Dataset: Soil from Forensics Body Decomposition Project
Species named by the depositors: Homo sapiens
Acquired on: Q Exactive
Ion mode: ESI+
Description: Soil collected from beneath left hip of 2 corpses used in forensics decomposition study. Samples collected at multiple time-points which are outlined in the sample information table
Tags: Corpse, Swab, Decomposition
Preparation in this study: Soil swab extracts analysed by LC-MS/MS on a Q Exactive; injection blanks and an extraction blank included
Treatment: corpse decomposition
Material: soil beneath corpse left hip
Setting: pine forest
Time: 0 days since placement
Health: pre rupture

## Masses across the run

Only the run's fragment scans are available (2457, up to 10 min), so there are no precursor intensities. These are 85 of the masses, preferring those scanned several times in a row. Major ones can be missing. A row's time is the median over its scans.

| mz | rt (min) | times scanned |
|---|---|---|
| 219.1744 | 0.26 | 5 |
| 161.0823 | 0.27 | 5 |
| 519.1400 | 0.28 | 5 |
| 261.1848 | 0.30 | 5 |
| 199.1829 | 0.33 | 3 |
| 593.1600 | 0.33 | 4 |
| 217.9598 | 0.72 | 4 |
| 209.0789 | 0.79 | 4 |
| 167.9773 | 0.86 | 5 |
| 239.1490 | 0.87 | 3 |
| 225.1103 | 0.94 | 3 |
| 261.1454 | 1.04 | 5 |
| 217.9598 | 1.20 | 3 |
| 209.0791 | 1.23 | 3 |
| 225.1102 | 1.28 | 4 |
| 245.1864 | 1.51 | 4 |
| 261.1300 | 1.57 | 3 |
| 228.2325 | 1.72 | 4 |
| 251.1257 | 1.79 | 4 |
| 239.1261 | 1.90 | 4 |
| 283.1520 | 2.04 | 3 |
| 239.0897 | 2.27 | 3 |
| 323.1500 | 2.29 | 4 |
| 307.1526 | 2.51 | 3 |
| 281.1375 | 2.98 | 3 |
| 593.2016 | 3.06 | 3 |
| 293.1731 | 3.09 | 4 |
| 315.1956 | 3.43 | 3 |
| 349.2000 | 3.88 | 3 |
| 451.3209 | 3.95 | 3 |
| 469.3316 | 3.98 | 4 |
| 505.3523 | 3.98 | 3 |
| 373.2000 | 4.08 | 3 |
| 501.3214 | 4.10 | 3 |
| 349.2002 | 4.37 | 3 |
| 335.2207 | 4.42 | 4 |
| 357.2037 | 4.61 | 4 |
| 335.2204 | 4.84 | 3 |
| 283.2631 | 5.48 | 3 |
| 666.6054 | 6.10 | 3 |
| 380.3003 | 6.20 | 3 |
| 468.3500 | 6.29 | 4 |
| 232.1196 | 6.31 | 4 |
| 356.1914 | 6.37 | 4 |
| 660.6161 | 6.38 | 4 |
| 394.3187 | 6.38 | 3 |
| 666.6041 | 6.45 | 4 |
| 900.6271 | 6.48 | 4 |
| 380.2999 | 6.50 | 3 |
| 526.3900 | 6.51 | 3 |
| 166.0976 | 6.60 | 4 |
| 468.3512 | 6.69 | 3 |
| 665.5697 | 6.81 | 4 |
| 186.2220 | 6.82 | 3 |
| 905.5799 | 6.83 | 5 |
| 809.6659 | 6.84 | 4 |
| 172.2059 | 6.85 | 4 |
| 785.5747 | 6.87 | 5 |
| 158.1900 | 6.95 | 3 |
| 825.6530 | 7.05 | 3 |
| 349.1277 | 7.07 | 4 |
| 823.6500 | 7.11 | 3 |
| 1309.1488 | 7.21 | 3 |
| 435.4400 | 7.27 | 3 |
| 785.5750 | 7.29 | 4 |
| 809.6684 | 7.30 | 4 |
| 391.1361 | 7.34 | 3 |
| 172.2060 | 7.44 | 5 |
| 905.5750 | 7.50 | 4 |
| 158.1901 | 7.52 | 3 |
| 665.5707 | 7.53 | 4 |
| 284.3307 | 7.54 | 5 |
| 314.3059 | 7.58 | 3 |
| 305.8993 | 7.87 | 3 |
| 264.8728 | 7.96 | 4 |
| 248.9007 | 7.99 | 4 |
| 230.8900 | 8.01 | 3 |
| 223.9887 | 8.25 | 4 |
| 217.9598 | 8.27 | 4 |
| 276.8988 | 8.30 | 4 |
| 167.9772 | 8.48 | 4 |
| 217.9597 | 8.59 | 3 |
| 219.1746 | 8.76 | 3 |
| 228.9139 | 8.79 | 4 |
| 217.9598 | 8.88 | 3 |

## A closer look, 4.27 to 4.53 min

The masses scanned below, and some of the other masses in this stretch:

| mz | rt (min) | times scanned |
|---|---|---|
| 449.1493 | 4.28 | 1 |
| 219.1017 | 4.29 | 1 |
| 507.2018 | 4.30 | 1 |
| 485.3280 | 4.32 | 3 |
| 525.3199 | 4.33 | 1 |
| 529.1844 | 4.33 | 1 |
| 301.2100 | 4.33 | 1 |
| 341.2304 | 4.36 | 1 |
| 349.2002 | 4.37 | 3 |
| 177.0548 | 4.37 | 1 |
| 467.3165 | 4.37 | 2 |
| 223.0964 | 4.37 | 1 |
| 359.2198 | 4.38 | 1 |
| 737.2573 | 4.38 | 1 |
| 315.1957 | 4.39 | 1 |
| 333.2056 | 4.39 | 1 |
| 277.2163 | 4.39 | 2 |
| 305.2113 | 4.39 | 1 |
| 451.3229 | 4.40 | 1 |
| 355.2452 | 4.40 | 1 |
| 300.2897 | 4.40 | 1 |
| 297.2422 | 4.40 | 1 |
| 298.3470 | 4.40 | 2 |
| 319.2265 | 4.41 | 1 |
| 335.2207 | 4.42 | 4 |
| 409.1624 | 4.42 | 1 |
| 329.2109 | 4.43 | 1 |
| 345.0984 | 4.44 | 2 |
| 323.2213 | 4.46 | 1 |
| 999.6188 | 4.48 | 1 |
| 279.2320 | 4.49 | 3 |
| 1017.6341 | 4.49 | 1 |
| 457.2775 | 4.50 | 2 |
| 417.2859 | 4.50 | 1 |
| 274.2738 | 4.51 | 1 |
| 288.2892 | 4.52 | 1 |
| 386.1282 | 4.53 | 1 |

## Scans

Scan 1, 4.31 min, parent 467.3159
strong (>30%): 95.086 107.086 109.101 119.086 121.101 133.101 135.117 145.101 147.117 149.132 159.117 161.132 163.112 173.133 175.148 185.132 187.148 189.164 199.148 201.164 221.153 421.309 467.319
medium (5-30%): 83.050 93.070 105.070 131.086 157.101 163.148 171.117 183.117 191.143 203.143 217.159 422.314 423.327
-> Level 3: related to the [M+H-H2O]+ ion of arjunic acid, CC1(C)CCC2(C(=O)O)CCC3(C)C(=CCC4C5(C)CC(O)C(O)C(C)(C)C5CCC43C)C2C1O, with -H4 (-4.0313 Da). That gives C30H43O4+. The formula is firmer than the structure.
Peaks: 93.070 C7H9+; 95.086 C7H11+; 105.070 C8H9+; 107.086 C8H11+; 109.101 C8H13+; 119.086 C9H11+; 131.086 C10H11+; 135.117 C10H15+; 145.101 C11H13+; 147.117 C11H15+; 149.132 C11H17+; 157.101 C12H13+; 159.117 C12H15+; 161.132 C12H17+; 163.112 C11H15O+; 163.148 C12H19+; 171.117 C13H15+; 173.133 C13H17+; 175.148 C13H19+; 183.117 C14H15+; 185.132 C14H17+; 187.148 C14H19+; 189.164 C14H21+; 199.148 C15H19+; 201.164 C15H21+; 421.309 C29H41O2+; 467.319 C30H43O4+ (precursor)

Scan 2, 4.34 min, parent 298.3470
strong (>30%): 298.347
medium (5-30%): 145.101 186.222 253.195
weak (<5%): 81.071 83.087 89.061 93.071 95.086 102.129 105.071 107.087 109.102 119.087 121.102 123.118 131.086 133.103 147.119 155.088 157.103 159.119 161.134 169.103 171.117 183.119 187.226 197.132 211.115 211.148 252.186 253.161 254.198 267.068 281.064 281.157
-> Composition C20H44N+; not identified further.

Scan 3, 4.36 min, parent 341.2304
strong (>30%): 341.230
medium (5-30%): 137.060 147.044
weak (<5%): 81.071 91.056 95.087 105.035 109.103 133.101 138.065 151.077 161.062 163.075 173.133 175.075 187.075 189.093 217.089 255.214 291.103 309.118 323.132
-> Small ions: 173.133 C13H17+, 95.087 C7H11+.

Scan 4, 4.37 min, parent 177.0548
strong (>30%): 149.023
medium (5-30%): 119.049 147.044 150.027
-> Composition C10H9O3+; not identified further. Estimated probability 0.96.
Peaks: 119.049 C8H7O+; 147.044 C9H7O2+; 149.023 C8H5O3+

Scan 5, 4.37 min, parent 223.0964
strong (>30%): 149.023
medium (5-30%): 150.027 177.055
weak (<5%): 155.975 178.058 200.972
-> [M+H]+ of C12H14O4: Diethyl phthalate, CCOC(=O)c1ccccc1C(=O)OCC. Estimated probability 0.91.
Peaks: 149.023 C8H5O3+; 177.055 C10H9O3+
Ranked candidates for C12H14O4 [M+H]+: Diethyl phthalate, CCOC(=O)c1ccccc1C(=O)OCC, p=0.91; none of these, p=0.09

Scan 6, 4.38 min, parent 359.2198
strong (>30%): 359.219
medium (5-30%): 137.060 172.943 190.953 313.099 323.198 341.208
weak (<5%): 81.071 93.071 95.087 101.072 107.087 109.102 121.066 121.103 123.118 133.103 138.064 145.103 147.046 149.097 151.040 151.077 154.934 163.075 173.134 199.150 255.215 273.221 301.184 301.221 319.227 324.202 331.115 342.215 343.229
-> C20H32NaO4+; most likely C20H32O4 as [M+Na]+. No structure assigned.

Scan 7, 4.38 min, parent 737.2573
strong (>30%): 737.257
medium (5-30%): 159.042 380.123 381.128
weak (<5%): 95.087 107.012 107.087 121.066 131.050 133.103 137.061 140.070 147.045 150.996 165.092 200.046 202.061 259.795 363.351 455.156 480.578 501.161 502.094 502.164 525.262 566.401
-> Small ions: 137.061 C8H9O2+, 95.087 C7H11+.

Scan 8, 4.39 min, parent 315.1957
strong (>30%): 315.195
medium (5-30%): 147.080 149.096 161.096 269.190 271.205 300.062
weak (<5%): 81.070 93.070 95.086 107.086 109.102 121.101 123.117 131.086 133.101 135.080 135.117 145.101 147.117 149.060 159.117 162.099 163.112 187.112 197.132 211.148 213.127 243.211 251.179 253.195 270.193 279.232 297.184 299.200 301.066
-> Composition C20H27O3+; not identified further. Estimated probability 1.00.
Peaks: 81.070 C6H9+; 93.070 C7H9+; 95.086 C7H11+; 107.086 C8H11+; 109.102 C8H13+; 123.117 C9H15+; 131.086 C10H11+; 135.080 C9H11O+; 135.117 C10H15+; 145.101 C11H13+; 147.080 C10H11O+; 147.117 C11H15+; 149.060 C9H9O2+; 149.096 C10H13O+; 159.117 C12H15+; 161.096 C11H13O+; 163.112 C11H15O+; 187.112 C13H15O+; 197.132 C15H17+; 211.148 C16H19+; 213.127 C15H17O+; 243.211 C18H27+; 251.179 C19H23+; 253.195 C19H25+; 269.190 C19H25O+; 271.205 C19H27O+; 297.184 C20H25O2+; 315.195 C20H27O3+ (precursor)

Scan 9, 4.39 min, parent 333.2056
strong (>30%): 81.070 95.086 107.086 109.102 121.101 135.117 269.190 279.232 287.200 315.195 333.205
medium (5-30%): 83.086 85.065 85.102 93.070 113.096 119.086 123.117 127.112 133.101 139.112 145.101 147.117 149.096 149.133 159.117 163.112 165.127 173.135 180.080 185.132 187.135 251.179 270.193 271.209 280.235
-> C20H29O4+; most likely C20H28O4 as [M+H]+. No structure assigned. This scan alone may not settle the call. Estimated probability 0.81.
Peaks: 81.070 C6H9+; 83.086 C6H11+; 85.065 C5H9O+; 85.102 C6H13+; 93.070 C7H9+; 95.086 C7H11+; 107.086 C8H11+; 109.102 C8H13+; 113.096 C7H13O+; 119.086 C9H11+; 123.117 C9H15+; 127.112 C8H15O+; 135.117 C10H15+; 139.112 C9H15O+; 145.101 C11H13+; 147.117 C11H15+; 149.096 C10H13O+; 149.133 C11H17+; 159.117 C12H15+; 163.112 C11H15O+; 165.127 C11H17O+; 185.132 C14H17+; 251.179 C19H23+; 269.190 C19H25O+; 287.200 C19H27O2+; 315.195 C20H27O3+; 333.205 C20H29O4+ (precursor)

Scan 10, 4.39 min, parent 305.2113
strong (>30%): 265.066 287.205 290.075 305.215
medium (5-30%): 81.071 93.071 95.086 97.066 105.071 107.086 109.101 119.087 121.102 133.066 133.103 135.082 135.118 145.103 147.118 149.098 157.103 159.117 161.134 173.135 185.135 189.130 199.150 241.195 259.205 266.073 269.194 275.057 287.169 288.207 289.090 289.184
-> Precursor loses CH2O2 to 259.205, CH2O2 + H2O to 241.195. Small ions: 159.117 C12H15+, 109.101 C8H13+, 107.086 C8H11+, 105.071 C8H9+, 97.066 C6H9O+, 95.086 C7H11+, 93.071 C7H9+, 81.071 C6H9+.

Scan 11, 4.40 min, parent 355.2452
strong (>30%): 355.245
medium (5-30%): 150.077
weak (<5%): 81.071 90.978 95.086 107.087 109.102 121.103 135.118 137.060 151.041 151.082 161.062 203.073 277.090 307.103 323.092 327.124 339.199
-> Composition C18H36NaO5+; not identified further. Another ion of the same compound would help confirm this.

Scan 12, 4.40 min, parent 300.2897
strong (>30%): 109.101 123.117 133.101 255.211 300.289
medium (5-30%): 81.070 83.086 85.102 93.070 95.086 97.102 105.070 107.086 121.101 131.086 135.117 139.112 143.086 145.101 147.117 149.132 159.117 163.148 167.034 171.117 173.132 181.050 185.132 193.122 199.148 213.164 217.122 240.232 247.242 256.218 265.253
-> Composition C18H38NO2+; not identified further. This scan alone may not settle the call. Estimated probability 0.96.
Peaks: 81.070 C6H9+; 83.086 C6H11+; 85.102 C6H13+; 93.070 C7H9+; 95.086 C7H11+; 97.102 C7H13+; 105.070 C8H9+; 107.086 C8H11+; 109.101 C8H13+; 123.117 C9H15+; 135.117 C10H15+; 139.112 C9H15O+; 147.117 C11H15+; 149.132 C11H17+; 163.148 C12H19+; 240.232 C15H30NO+; 247.242 C18H31+; 265.253 C18H33O+; 300.289 C18H38NO2+ (precursor)

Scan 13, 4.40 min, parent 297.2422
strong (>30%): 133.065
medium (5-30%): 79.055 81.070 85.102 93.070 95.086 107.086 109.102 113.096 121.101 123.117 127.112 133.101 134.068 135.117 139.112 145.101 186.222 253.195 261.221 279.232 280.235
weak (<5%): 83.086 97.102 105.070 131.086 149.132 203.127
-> Composition C18H33O3+; not identified further. Estimated probability 1.00.
Peaks: 79.055 C6H7+; 81.070 C6H9+; 83.086 C6H11+; 85.102 C6H13+; 93.070 C7H9+; 95.086 C7H11+; 97.102 C7H13+; 105.070 C8H9+; 107.086 C8H11+; 109.102 C8H13+; 113.096 C7H13O+; 123.117 C9H15+; 127.112 C8H15O+; 131.086 C10H11+; 133.065 C9H9O+; 135.117 C10H15+; 139.112 C9H15O+; 145.101 C11H13+; 149.132 C11H17+; 261.221 C18H29O+; 279.232 C18H31O2+

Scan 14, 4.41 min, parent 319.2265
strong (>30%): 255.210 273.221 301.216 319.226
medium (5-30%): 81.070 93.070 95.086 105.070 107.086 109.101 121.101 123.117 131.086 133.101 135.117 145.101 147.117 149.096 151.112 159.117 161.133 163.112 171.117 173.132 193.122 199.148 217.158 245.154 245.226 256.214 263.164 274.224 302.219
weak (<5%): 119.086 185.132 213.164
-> Elutes with scan 6, and together they fit one molecule, C20H32O4, as [M+Na]+ there and [M+H-H2O]+ here. So this ion is probably C20H31O3+.
Peaks: 81.070 C6H9+; 93.070 C7H9+; 95.086 C7H11+; 105.070 C8H9+; 107.086 C8H11+; 109.101 C8H13+; 119.086 C9H11+; 123.117 C9H15+; 131.086 C10H11+; 135.117 C10H15+; 145.101 C11H13+; 147.117 C11H15+; 149.096 C10H13O+; 151.112 C10H15O+; 159.117 C12H15+; 161.133 C12H17+; 163.112 C11H15O+; 171.117 C13H15+; 173.132 C13H17+; 185.132 C14H17+; 193.122 C12H17O2+; 199.148 C15H19+; 213.164 C16H21+; 217.158 C15H21O+; 245.154 C16H21O2+; 245.226 C18H29+; 255.210 C19H27+; 263.164 C16H23O3+; 273.221 C19H29O+; 301.216 C20H29O2+; 319.226 C20H31O3+ (precursor)

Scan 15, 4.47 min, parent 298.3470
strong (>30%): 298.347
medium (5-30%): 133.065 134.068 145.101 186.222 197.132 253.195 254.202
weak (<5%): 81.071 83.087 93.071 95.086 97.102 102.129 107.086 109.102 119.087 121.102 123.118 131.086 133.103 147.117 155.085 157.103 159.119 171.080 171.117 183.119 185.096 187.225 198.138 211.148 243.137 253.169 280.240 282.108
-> Ion formula probably C20H44N+. This scan alone may not settle the call.

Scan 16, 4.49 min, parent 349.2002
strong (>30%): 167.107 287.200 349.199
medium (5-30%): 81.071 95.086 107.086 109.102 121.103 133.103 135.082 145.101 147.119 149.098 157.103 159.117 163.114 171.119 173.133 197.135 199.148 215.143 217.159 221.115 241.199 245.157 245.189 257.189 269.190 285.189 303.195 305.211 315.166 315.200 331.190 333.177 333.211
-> Ion formula probably C20H29O5+. Estimated probability 0.51.
Peaks: 81.071 C6H9+; 95.086 C7H11+; 107.086 C8H11+; 109.102 C8H13+; 145.101 C11H13+; 159.117 C12H15+; 167.107 C10H15O2+; 173.133 C13H17+; 199.148 C15H19+; 215.143 C15H19O+; 217.159 C15H21O+; 245.189 C17H25O+; 257.189 C18H25O+; 269.190 C19H25O+; 287.200 C19H27O2+; 303.195 C19H27O3+; 305.211 C19H29O3+; 331.190 C20H27O4+; 349.199 C20H29O5+ (precursor)

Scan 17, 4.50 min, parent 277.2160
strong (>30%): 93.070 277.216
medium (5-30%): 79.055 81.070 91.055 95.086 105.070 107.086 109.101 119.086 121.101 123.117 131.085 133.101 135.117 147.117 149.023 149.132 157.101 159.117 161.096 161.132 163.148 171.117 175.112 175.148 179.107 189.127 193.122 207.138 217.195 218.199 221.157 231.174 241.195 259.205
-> Composition C18H29O2+; not identified further. Estimated probability 1.00. Likely class: Fatty Acyls.
Peaks: 79.055 C6H7+; 81.070 C6H9+; 91.055 C7H7+; 93.070 C7H9+; 95.086 C7H11+; 105.070 C8H9+; 107.086 C8H11+; 109.101 C8H13+; 119.086 C9H11+; 123.117 C9H15+; 131.085 C10H11+; 135.117 C10H15+; 147.117 C11H15+; 149.132 C11H17+; 159.117 C12H15+; 161.096 C11H13O+; 161.132 C12H17+; 163.148 C12H19+; 175.112 C12H15O+; 175.148 C13H19+; 179.107 C11H15O2+; 189.127 C13H17O+; 193.122 C12H17O2+; 207.138 C13H19O2+; 217.195 C16H25+; 231.174 C16H23O+; 241.195 C18H25+; 259.205 C18H27O+; 277.216 C18H29O2+ (precursor)

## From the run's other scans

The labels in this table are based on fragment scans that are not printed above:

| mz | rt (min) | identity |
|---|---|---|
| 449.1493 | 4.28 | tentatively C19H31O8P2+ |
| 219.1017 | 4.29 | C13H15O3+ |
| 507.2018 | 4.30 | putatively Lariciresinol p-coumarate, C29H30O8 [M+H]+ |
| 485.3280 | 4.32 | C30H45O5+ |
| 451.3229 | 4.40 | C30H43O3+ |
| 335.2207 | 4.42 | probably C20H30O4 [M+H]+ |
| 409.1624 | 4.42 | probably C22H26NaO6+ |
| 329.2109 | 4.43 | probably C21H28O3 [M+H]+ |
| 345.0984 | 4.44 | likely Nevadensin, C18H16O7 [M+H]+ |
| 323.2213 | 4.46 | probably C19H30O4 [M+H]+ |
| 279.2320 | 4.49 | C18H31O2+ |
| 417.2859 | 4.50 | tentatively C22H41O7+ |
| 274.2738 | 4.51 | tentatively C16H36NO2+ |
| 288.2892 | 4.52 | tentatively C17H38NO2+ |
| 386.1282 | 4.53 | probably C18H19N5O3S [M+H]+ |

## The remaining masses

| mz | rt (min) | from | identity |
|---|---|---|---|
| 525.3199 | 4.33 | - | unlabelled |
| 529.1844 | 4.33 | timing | probably [M+Na]+ of the molecule that gives 507.2018 (putatively Lariciresinol p-coumarate) |
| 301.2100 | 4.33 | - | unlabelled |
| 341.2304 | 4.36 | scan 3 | unlabelled |
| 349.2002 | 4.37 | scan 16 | tentatively C20H29O5+ |
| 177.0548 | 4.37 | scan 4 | C10H9O3+ |
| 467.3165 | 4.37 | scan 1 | C30H43O4+ |
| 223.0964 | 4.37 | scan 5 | Diethyl phthalate, C12H14O4 [M+H]+, usually a lab contaminant |
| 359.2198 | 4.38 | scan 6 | probably C20H32O4 [M+Na]+ |
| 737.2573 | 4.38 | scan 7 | unlabelled |
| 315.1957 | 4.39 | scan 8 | C20H27O3+ |
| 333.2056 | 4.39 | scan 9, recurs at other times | probably C20H28O4 [M+H]+ (perhaps background, or a peak's tail) |
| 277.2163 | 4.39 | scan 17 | C18H29O2+ |
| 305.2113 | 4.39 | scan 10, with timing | probably [M+H-H2O]+ of the molecule that gives 323.2213 (C19H30O4) |
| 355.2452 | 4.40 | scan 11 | probably C18H36NaO5+ |
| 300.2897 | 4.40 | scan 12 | probably C18H38NO2+ |
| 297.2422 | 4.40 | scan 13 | C18H33O3+ |
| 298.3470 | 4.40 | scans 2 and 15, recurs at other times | probably C20H44N+ (perhaps background, or a peak's tail) |
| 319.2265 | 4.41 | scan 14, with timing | probably [M+H-H2O]+ of the molecule that gives 359.2198 (C20H32O4) |
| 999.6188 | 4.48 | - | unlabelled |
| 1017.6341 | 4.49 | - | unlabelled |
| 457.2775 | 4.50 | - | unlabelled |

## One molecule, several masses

- At 4.30 min, 2 masses probably come from one molecule, putatively Lariciresinol p-coumarate (C29H30O8): 507.2018 [M+H]+ and 529.1844 [M+Na]+.
- At 4.38 min, 2 masses probably come from one molecule, C20H32O4: 359.2198 [M+Na]+ and 319.2265 [M+H-H2O]+.
- At 4.46 min, 2 masses probably come from one molecule, C19H30O4: 323.2213 [M+H]+ and 305.2113 [M+H-H2O]+.